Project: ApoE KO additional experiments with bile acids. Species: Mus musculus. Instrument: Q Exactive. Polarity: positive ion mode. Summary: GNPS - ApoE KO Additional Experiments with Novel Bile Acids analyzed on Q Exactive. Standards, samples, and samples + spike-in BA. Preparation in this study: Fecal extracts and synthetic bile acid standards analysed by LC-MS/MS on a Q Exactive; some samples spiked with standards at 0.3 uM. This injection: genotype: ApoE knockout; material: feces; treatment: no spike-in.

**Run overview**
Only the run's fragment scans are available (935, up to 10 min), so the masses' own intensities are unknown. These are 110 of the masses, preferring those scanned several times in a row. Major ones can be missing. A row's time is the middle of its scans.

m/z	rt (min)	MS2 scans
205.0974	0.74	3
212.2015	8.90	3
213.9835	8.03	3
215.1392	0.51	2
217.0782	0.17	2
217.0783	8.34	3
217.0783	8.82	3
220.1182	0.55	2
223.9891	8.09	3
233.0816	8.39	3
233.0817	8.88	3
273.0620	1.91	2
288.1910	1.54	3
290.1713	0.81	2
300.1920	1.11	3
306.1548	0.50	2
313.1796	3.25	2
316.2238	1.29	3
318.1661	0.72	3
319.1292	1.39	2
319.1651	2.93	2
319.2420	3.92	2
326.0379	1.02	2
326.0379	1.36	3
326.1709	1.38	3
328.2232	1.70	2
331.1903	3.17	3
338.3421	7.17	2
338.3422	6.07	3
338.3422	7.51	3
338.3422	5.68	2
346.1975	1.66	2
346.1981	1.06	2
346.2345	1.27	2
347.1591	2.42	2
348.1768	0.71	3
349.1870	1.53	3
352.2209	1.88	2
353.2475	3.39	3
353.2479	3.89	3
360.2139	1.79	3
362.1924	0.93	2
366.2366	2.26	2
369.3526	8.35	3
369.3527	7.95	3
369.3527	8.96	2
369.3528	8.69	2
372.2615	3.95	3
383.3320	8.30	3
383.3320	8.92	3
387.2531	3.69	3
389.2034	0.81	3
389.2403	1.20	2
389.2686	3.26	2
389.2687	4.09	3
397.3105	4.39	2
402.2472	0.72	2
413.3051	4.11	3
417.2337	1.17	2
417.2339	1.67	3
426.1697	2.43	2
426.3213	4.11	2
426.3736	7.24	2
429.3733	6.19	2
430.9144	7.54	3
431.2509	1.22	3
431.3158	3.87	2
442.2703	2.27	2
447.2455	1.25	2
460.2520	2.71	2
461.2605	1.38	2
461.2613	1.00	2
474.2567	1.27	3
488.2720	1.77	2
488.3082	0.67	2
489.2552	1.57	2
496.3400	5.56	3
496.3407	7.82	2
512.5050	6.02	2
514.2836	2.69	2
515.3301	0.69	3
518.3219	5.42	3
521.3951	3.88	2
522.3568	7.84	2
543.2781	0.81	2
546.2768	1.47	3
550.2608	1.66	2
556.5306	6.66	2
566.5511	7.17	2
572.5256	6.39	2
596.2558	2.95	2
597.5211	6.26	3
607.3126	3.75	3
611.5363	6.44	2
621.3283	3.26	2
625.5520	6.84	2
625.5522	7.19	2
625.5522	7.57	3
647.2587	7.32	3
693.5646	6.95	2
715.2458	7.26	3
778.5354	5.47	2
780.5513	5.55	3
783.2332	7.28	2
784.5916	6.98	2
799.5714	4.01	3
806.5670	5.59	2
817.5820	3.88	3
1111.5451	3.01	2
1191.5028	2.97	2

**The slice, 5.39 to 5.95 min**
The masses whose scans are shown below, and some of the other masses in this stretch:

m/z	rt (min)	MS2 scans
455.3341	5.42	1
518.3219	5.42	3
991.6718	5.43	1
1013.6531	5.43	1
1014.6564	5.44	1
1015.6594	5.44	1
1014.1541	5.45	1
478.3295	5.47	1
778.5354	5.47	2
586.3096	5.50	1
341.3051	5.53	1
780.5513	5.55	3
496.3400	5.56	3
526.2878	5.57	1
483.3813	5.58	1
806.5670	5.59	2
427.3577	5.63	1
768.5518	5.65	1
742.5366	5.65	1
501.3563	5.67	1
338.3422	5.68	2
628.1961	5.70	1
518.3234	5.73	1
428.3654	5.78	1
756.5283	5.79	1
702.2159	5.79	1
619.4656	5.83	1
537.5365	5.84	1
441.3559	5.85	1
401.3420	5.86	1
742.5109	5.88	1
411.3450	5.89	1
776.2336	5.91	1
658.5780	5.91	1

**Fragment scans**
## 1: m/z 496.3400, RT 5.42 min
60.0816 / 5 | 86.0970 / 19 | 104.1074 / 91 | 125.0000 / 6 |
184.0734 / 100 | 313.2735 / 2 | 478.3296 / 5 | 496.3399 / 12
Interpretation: Level 3: LPC 16:0 | C24H50NO7P | [M+H]+. Branching and the place of the chain on the backbone are not determined.
Peak assignments: 60.0816 = C3H10N+; 86.0970 = C5H12N+; 104.1074 = C5H14NO+; 125.0000 = C2H6O4P+; 184.0734 = C5H15NO4P+; 478.3296 = C24H49NO6P+ (H2O lost); 496.3399 = C24H51NO7P+ (precursor)

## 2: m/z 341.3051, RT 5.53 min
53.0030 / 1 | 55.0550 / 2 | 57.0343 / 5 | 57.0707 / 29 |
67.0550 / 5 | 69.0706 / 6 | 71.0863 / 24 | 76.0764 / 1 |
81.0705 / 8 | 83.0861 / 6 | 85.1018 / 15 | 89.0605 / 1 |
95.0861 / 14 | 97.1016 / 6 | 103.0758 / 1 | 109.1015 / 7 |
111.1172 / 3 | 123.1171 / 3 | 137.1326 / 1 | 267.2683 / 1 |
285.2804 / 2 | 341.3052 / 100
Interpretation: Likely the lipid MG 18:0 (C21H42O4, [M+H-H2O]+). (p = 0.81).
Peak assignments: 55.0550 = C4H7+; 57.0343 = C3H5O+; 57.0707 = C4H9+; 67.0550 = C5H7+; 69.0706 = C5H9+; 71.0863 = C5H11+; 81.0705 = C6H9+; 83.0861 = C6H11+; 85.1018 = C6H13+; 95.0861 = C7H11+; 97.1016 = C7H13+; 109.1015 = C8H13+; 111.1172 = C8H15+; 123.1171 = C9H15+; 137.1326 = C10H17+; 285.2804 = C18H37O2+ (C3H4O lost); 341.3052 = C21H41O3+ (precursor)

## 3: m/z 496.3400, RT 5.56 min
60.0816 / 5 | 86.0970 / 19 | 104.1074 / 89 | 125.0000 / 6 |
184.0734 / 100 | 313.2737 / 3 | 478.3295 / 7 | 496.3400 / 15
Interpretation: lysophosphatidylcholine; LPC 16:0; C24H50NO7P; [M+H]+.
Peak assignments: 60.0816 = C3H10N+; 86.0970 = C5H12N+; 104.1074 = C5H14NO+; 125.0000 = C2H6O4P+; 184.0734 = C5H15NO4P+; 478.3295 = C24H49NO6P+ (H2O lost); 496.3400 = C24H51NO7P+ (precursor)

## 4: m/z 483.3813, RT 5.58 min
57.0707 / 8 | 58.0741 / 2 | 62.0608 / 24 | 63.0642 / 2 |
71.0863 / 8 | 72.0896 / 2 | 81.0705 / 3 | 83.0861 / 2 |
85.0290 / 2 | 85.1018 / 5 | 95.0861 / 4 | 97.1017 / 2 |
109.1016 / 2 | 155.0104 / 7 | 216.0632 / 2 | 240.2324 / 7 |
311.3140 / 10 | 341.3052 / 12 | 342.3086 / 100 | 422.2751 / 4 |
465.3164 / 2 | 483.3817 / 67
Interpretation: Fragments with one fitting formula: 71.0863 C5H11+, 62.0608 C2H8NO+. No confident formula. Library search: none.

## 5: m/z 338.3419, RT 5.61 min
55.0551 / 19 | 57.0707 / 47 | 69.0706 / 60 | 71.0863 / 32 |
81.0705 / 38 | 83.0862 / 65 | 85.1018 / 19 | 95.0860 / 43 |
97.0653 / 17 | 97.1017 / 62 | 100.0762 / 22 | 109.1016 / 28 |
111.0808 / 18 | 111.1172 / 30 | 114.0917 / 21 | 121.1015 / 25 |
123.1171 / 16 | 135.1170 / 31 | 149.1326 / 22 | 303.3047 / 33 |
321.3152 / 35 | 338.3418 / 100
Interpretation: C22H44NO+; most likely C22H43NO as [M+H]+. No structure assigned. (p = 0.95). Class: Fatty Acyls.
Peak assignments: 55.0551 = C4H7+; 57.0707 = C4H9+; 69.0706 = C5H9+; 71.0863 = C5H11+; 81.0705 = C6H9+; 83.0862 = C6H11+; 85.1018 = C6H13+; 95.0860 = C7H11+; 97.0653 = C6H9O+; 97.1017 = C7H13+; 100.0762 = C5H10NO+; 109.1016 = C8H13+; 111.0808 = C7H11O+; 111.1172 = C8H15+; 114.0917 = C6H12NO+; 121.1015 = C9H13+; 123.1171 = C9H15+; 135.1170 = C10H15+; 149.1326 = C11H17+; 303.3047 = C22H39+ (H2O + NH3 lost); 321.3152 = C22H41O+ (NH3 lost); 338.3418 = C22H44NO+ (precursor)

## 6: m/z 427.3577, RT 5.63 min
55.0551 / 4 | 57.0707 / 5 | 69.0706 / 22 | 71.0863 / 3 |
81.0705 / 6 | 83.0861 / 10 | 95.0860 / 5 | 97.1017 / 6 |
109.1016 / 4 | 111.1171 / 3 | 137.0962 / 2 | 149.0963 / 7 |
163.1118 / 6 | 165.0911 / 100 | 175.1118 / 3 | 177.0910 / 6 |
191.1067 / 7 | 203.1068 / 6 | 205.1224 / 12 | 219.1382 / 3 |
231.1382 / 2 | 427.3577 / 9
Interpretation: The ion is C29H47O2+. (p = 0.99).
Peak assignments: 57.0707 = C4H9+; 69.0706 = C5H9+; 81.0705 = C6H9+; 83.0861 = C6H11+; 95.0860 = C7H11+; 97.1017 = C7H13+; 149.0963 = C10H13O+; 163.1118 = C11H15O+; 165.0911 = C10H13O2+; 177.0910 = C11H13O2+; 191.1067 = C12H15O2+; 203.1068 = C13H15O2+; 205.1224 = C13H17O2+; 427.3577 = C29H47O2+ (precursor)

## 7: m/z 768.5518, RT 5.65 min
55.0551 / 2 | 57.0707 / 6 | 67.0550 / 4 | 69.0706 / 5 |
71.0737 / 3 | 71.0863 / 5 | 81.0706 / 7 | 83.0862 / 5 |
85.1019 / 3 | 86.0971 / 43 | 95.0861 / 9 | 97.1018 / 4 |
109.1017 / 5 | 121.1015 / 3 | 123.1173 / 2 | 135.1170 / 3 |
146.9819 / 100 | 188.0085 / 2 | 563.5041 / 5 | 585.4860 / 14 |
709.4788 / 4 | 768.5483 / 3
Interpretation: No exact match. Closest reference: PC 34:1 ([M+Na]+ 782.5670), shifted by -14.0157 (-CH2). 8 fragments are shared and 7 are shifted. So [M+Na]+ of C41H80NO8P. Most simply one CH2 fewer (demethylated form or lower homolog), position undetermined. Treat the relationship as a lead only.
Peak assignments: 57.0707 = C4H9+; 67.0550 = C5H7+; 69.0706 = C5H9+; 71.0863 = C5H11+; 81.0706 = C6H9+; 83.0862 = C6H11+; 86.0971 = C5H12N+; 95.0861 = C7H11+; 97.1018 = C7H13+; 109.1017 = C8H13+; 121.1015 = C9H13+; 123.1173 = C9H15+; 135.1170 = C10H15+; 146.9819 = C2H5NaO4P+; 585.4860 = C36H66NaO4+; 709.4788 = C38H71NaO8P+ (C3H9N lost); 768.5483 = C41H80NNaO8P+ (precursor)

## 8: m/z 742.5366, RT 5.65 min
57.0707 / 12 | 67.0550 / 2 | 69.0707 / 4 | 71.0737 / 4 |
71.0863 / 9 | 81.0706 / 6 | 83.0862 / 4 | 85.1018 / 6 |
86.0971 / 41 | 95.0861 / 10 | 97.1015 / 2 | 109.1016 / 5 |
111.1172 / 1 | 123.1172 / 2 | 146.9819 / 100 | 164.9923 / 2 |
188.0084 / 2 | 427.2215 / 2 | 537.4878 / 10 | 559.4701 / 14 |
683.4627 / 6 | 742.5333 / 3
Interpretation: C39H78NNaO8P+; most likely C39H78NO8P as [M+Na]+. No structure assigned. (p = 0.89).
Peak assignments: 57.0707 = C4H9+; 69.0707 = C5H9+; 71.0863 = C5H11+; 81.0706 = C6H9+; 85.1018 = C6H13+; 86.0971 = C5H12N+; 95.0861 = C7H11+; 109.1016 = C8H13+; 146.9819 = C2H5NaO4P+; 559.4701 = C34H64NaO4+; 683.4627 = C36H69NaO8P+ (C3H9N lost); 742.5333 = C39H78NNaO8P+ (precursor)

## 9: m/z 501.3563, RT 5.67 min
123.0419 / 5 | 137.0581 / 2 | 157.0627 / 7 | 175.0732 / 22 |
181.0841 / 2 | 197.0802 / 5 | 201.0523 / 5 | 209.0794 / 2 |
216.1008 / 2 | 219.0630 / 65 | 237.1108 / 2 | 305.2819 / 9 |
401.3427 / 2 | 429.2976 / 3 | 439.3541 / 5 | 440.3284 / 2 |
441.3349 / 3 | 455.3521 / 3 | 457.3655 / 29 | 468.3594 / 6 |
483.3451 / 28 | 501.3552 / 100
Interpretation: C29H50NaO5+; most likely C29H50O5 as [M+Na]+. No structure assigned. (p = 0.81).
Peak assignments: 123.0419 = C5H8NaO2+; 157.0627 = C9H10NaO+; 175.0732 = C9H12NaO2+; 201.0523 = C10H10NaO3+; 219.0630 = C10H12NaO4+; 305.2819 = C19H38NaO+; 429.2976 = C25H42NaO4+ (C4H8O lost); 439.3541 = C28H48NaO2+ (CH2O3 lost); 441.3349 = C27H46NaO3+ (C2H4O2 lost); 455.3521 = C28H48NaO3+ (CH2O2 lost); 457.3655 = C28H50NaO3+ (CO2 lost); 483.3451 = C29H48NaO4+ (H2O lost); 501.3552 = C29H50NaO5+ (precursor)

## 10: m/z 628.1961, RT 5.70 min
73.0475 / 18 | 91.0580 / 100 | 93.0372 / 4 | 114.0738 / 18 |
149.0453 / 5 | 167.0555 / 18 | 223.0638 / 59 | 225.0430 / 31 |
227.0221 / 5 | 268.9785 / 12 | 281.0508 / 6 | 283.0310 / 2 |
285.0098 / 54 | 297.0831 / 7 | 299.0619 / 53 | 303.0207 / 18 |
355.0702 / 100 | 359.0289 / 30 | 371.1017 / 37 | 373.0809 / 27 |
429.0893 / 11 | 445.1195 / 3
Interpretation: Reads as siloxane background ion. (p = 0.95)

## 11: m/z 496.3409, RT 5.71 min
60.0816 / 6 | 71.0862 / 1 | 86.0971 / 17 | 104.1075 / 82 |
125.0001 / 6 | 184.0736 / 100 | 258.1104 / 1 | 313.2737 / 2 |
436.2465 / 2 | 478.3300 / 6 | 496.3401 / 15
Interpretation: Level 3: LPC 16:0 | C24H50NO7P | [M+H]+.
Peak assignments: 60.0816 = C3H10N+; 86.0971 = C5H12N+; 104.1075 = C5H14NO+; 125.0001 = C2H6O4P+; 184.0736 = C5H15NO4P+; 478.3300 = C24H49NO6P+ (H2O lost); 496.3401 = C24H51NO7P+ (precursor)

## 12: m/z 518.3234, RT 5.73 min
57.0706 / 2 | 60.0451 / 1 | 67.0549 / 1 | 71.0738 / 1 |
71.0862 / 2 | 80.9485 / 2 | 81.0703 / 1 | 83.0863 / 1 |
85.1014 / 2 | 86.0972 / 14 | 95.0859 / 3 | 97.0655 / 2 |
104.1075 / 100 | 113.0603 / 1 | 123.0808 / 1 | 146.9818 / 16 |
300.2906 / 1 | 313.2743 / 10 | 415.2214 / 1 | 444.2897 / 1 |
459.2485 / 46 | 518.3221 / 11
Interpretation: Lipid LPC 16:0 (C24H50NO7P, [M+Na]+), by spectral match.
Peak assignments: 81.0703 = C6H9+; 83.0863 = C6H11+; 85.1014 = C6H13+; 86.0972 = C5H12N+; 95.0859 = C7H11+; 104.1075 = C5H14NO+; 146.9818 = C2H5NaO4P+; 313.2743 = C19H37O3+; 415.2214 = C19H37NaO6P+; 459.2485 = C21H41NaO7P+ (C3H9N lost); 518.3221 = C24H50NNaO7P+ (precursor)

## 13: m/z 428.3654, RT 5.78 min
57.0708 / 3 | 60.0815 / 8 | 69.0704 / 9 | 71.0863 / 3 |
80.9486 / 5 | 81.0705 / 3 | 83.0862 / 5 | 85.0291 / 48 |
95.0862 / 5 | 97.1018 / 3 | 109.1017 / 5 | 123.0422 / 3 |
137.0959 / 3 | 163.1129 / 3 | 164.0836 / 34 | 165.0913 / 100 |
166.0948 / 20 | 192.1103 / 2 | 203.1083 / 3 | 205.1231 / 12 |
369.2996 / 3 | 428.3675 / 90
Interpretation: Fragments with one fitting formula: 95.0862 C7H11+, 85.0291 C4H5O2+, 83.0862 C6H11+, 69.0704 C5H9+, 60.0815 C3H10N+. Possible markers: 85.0291 (the acylcarnitine marker). Ranked ion formulas (unconfirmed): C25H51NO2P+, score 0.10. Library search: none.

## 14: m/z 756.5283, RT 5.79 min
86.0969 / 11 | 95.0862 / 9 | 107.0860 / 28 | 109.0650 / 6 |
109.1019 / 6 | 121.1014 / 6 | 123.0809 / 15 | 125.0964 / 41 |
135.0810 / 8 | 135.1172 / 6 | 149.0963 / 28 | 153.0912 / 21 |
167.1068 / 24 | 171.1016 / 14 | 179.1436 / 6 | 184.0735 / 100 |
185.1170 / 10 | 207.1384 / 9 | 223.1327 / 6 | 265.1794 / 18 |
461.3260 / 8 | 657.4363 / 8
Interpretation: Fragments with one fitting formula: 149.0963 C10H13O+, 135.1172 C10H15+, 135.0810 C9H11O+, 125.0964 C8H13O+, 123.0809 C8H11O+, 121.1014 C9H13+, 109.1019 C8H13+, 109.0650 C7H9O+, 107.0860 C8H11+, 95.0862 C7H11+, 86.0969 C5H12N+. No confident formula. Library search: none.

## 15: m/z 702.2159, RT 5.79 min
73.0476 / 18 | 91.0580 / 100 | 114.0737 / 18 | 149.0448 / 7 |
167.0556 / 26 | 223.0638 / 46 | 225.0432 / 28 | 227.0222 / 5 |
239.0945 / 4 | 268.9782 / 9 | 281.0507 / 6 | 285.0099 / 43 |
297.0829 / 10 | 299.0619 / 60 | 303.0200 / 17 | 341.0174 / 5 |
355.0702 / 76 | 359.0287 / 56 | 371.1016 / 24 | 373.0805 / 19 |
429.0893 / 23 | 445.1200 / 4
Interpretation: Reads as siloxane background ion. (p = 0.95)

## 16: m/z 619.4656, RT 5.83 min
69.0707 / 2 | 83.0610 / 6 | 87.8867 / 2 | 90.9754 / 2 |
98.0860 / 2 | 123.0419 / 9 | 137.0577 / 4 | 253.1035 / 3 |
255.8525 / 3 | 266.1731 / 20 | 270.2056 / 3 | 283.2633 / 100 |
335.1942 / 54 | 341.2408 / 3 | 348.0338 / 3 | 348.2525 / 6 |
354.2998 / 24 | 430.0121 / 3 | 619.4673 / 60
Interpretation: C34H64N2NaO6+; most likely C34H64N2O6 as [M+Na]+. No structure assigned. This scan alone may not settle the call. (p = 0.74).
Peak assignments: 83.0610 = C4H7N2+; 123.0419 = C5H8NaO2+; 137.0577 = C6H10NaO2+; 266.1731 = C13H25NNaO3+; 283.2633 = C18H35O2+; 335.1942 = C16H28N2NaO4+; 619.4673 = C34H64N2NaO6+ (precursor)

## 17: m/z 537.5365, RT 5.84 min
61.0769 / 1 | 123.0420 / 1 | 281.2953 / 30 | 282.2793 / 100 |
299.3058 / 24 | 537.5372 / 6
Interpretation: [M+H]+ of C34H68N2O2; probably N-[2-(hexadecanoylamino)ethyl]hexadecanamide, CCCCCCCCCCCCCCCC(=O)NCCNC(=O)CCCCCCCCCCCCCCC or a near isomer. (p = 0.73).
Peak assignments: 281.2953 = C18H37N2+; 282.2793 = C18H36NO+; 299.3058 = C18H39N2O+; 537.5372 = C34H69N2O2+ (precursor)

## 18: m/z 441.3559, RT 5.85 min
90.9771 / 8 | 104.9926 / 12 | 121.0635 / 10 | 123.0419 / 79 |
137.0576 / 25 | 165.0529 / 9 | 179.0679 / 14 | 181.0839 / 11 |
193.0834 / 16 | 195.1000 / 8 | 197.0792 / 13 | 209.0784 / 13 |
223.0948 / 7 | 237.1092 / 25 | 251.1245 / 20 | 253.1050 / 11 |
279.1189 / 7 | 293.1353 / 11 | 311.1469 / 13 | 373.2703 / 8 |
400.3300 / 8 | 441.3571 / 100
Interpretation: No confident formula. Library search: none.

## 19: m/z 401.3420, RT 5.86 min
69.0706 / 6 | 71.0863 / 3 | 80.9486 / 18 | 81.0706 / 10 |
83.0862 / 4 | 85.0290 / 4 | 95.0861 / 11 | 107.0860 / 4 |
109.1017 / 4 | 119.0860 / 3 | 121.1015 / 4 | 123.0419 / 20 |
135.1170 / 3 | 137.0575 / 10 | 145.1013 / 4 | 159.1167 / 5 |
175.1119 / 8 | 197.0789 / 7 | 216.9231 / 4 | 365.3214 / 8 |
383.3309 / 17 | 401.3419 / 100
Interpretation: The ion is C27H45O2+. (p = 1.00).
Candidates for C27H44O2 [M+H]+, with the chance of each: alfacalcidol, C=C1C(=CC=C2CCCC3(C)C2CCC3C(C)CCCC(C)C)CC(O)CC1O (27%); 7-Oxocholesterol, CC(C)CCCC(C)C1CCC2C3C(=O)C=C4CC(O)CCC4(C)C3CCC12C (13%); Colestolone, CC(C)CCCC(C)C1CC(=O)C2=C3CCC4CC(O)CCC4(C)C3CCC21C (6%); not listed (54%)
Peak assignments: 69.0706 = C5H9+; 71.0863 = C5H11+; 81.0706 = C6H9+; 83.0862 = C6H11+; 85.0290 = C4H5O2+; 95.0861 = C7H11+; 107.0860 = C8H11+; 109.1017 = C8H13+; 119.0860 = C9H11+; 121.1015 = C9H13+; 135.1170 = C10H15+; 145.1013 = C11H13+; 159.1167 = C12H15+; 175.1119 = C12H15O+; 365.3214 = C27H41+ (2 H2O lost); 383.3309 = C27H43O+ (H2O lost); 401.3419 = C27H45O2+ (precursor)

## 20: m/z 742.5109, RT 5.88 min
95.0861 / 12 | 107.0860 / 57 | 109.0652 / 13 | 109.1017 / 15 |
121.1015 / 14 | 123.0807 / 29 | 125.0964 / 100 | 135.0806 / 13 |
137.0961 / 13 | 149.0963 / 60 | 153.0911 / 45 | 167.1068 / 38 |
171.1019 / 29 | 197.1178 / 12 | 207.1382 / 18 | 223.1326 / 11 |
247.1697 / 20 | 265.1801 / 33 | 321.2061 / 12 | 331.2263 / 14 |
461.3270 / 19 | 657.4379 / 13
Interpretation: Tentatively Nigericin, COC1CC(CC2CCC(C)C(C(C)C(=O)O)O2)OC2(OC(C)(C3CCC(C)(C4OC(C5OC(O)(CO)C(C)CC5C)CC4C)O3)CC2C)C1C (C40H68O11, [M+NH4]+). (p = 0.52).
Candidates for C40H68O11 [M+NH4]+, with the chance of each: Nigericin, COC1CC(CC2CCC(C)C(C(C)C(=O)O)O2)OC2(OC(C)(C3CCC(C)(C4OC(C5OC(O)(CO)C(C)CC5C)CC4C)O3)CC2C)C1C (52%); Abierixin, COC1CC(CC(O)CCC(C)C=C(C)C(=O)O)OC2(OC(C)(C3CCC(C)(C4OC(C5OC(O)(CO)C(C)CC5C)CC4C)O3)CC2C)C1C (12%); CC1CC(C)C(O)(CO)OC1C1CC(C)C(C2(C)CCC(C3(C)CC(C)C4(OC(CC5CCC(C)C(C(C)C(=O)O)O5)CC(CO)C4C)O3)O2)O1 (4%); not listed (32%)
Peak assignments: 95.0861 = C7H11+; 107.0860 = C8H11+; 109.0652 = C7H9O+; 109.1017 = C8H13+; 121.1015 = C9H13+; 123.0807 = C8H11O+; 125.0964 = C8H13O+; 135.0806 = C9H11O+; 137.0961 = C9H13O+; 149.0963 = C10H13O+; 153.0911 = C9H13O2+; 167.1068 = C10H15O2+; 171.1019 = C9H15O3+; 197.1178 = C11H17O3+; 207.1382 = C13H19O2+; 223.1326 = C13H19O3+; 247.1697 = C16H23O2+; 265.1801 = C16H25O3+; 321.2061 = C19H29O4+; 331.2263 = C21H31O3+; 461.3270 = C28H45O5+; 657.4379 = C39H61O8+

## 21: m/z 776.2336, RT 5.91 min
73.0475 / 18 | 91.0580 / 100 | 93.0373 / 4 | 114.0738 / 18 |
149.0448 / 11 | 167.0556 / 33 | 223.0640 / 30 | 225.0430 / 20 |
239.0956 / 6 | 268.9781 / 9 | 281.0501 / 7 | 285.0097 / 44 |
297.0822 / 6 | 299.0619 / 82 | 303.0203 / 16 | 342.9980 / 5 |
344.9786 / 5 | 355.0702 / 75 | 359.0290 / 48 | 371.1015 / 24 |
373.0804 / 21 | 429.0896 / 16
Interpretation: Reads as siloxane background ion. (p = 0.95)

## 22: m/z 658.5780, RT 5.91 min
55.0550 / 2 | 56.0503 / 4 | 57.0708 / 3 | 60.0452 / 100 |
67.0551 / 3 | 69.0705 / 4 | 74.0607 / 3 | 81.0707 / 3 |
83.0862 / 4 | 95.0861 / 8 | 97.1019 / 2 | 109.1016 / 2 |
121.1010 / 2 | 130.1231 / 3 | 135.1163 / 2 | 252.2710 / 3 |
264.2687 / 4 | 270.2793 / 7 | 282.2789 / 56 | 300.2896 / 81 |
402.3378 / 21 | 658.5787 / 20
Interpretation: A weak lead: Cer 42:5;O3, C42H75NO4, [M+H]+. (p = 0.56).
Peak assignments: 60.0452 = C2H6NO+; 69.0705 = C5H9+; 95.0861 = C7H11+; 270.2793 = C17H36NO+; 282.2789 = C18H36NO+; 300.2896 = C18H38NO2+; 402.3378 = C26H44NO2+; 658.5787 = C42H76NO4+ (precursor)

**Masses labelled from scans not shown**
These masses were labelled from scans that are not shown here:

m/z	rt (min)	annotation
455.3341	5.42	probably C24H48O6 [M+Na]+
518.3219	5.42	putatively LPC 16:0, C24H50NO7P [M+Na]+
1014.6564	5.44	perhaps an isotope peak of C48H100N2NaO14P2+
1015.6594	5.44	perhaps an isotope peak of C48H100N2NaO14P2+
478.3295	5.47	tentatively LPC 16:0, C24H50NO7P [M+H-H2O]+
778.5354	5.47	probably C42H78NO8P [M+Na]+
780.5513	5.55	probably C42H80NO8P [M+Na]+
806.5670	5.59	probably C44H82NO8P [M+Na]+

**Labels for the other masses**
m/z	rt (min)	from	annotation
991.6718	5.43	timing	probably [2M+H]+ of the molecule that gives 518.3219 (putatively LPC 16:0)
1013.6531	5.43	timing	probably [2M+Na]+ of the molecule that gives 518.3219 (putatively LPC 16:0)
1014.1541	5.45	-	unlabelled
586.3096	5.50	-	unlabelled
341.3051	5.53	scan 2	likely MG 18:0, C21H42O4 [M+H-H2O]+
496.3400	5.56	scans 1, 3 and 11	LPC 16:0, C24H50NO7P [M+H]+
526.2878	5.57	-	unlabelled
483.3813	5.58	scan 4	unlabelled
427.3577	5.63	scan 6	C29H47O2+
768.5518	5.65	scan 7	probably C41H80NO8P [M+Na]+
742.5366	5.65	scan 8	probably C39H78NO8P [M+Na]+
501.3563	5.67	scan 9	probably C29H50O5 [M+Na]+
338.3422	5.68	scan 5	probably C22H43NO [M+H]+
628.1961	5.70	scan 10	probably a siloxane background ion
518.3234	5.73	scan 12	putatively LPC 16:0, C24H50NO7P [M+Na]+
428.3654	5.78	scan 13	unlabelled
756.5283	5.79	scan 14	unlabelled
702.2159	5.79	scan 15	probably a siloxane background ion
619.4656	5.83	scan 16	probably C34H64N2O6 [M+Na]+
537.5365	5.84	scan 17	likely N-[2-(hexadecanoylamino)ethyl]hexadecanamide or an isomer, C34H68N2O2 [M+H]+, usually a lab contaminant
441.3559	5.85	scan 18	unlabelled
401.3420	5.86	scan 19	C27H45O2+
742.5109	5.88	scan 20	tentatively Nigericin, C40H68O11 [M+NH4]+
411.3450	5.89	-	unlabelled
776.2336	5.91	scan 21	probably a siloxane background ion
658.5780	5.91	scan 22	tentatively Cer 42:5;O3, C42H75NO4 [M+H]+

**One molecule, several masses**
- At 5.42 min, 3 masses probably come from one molecule, putatively LPC 16:0 (C24H50NO7P): 518.3219 [M+Na]+, 991.6718 [2M+H]+ and 1013.6531 [2M+Na]+.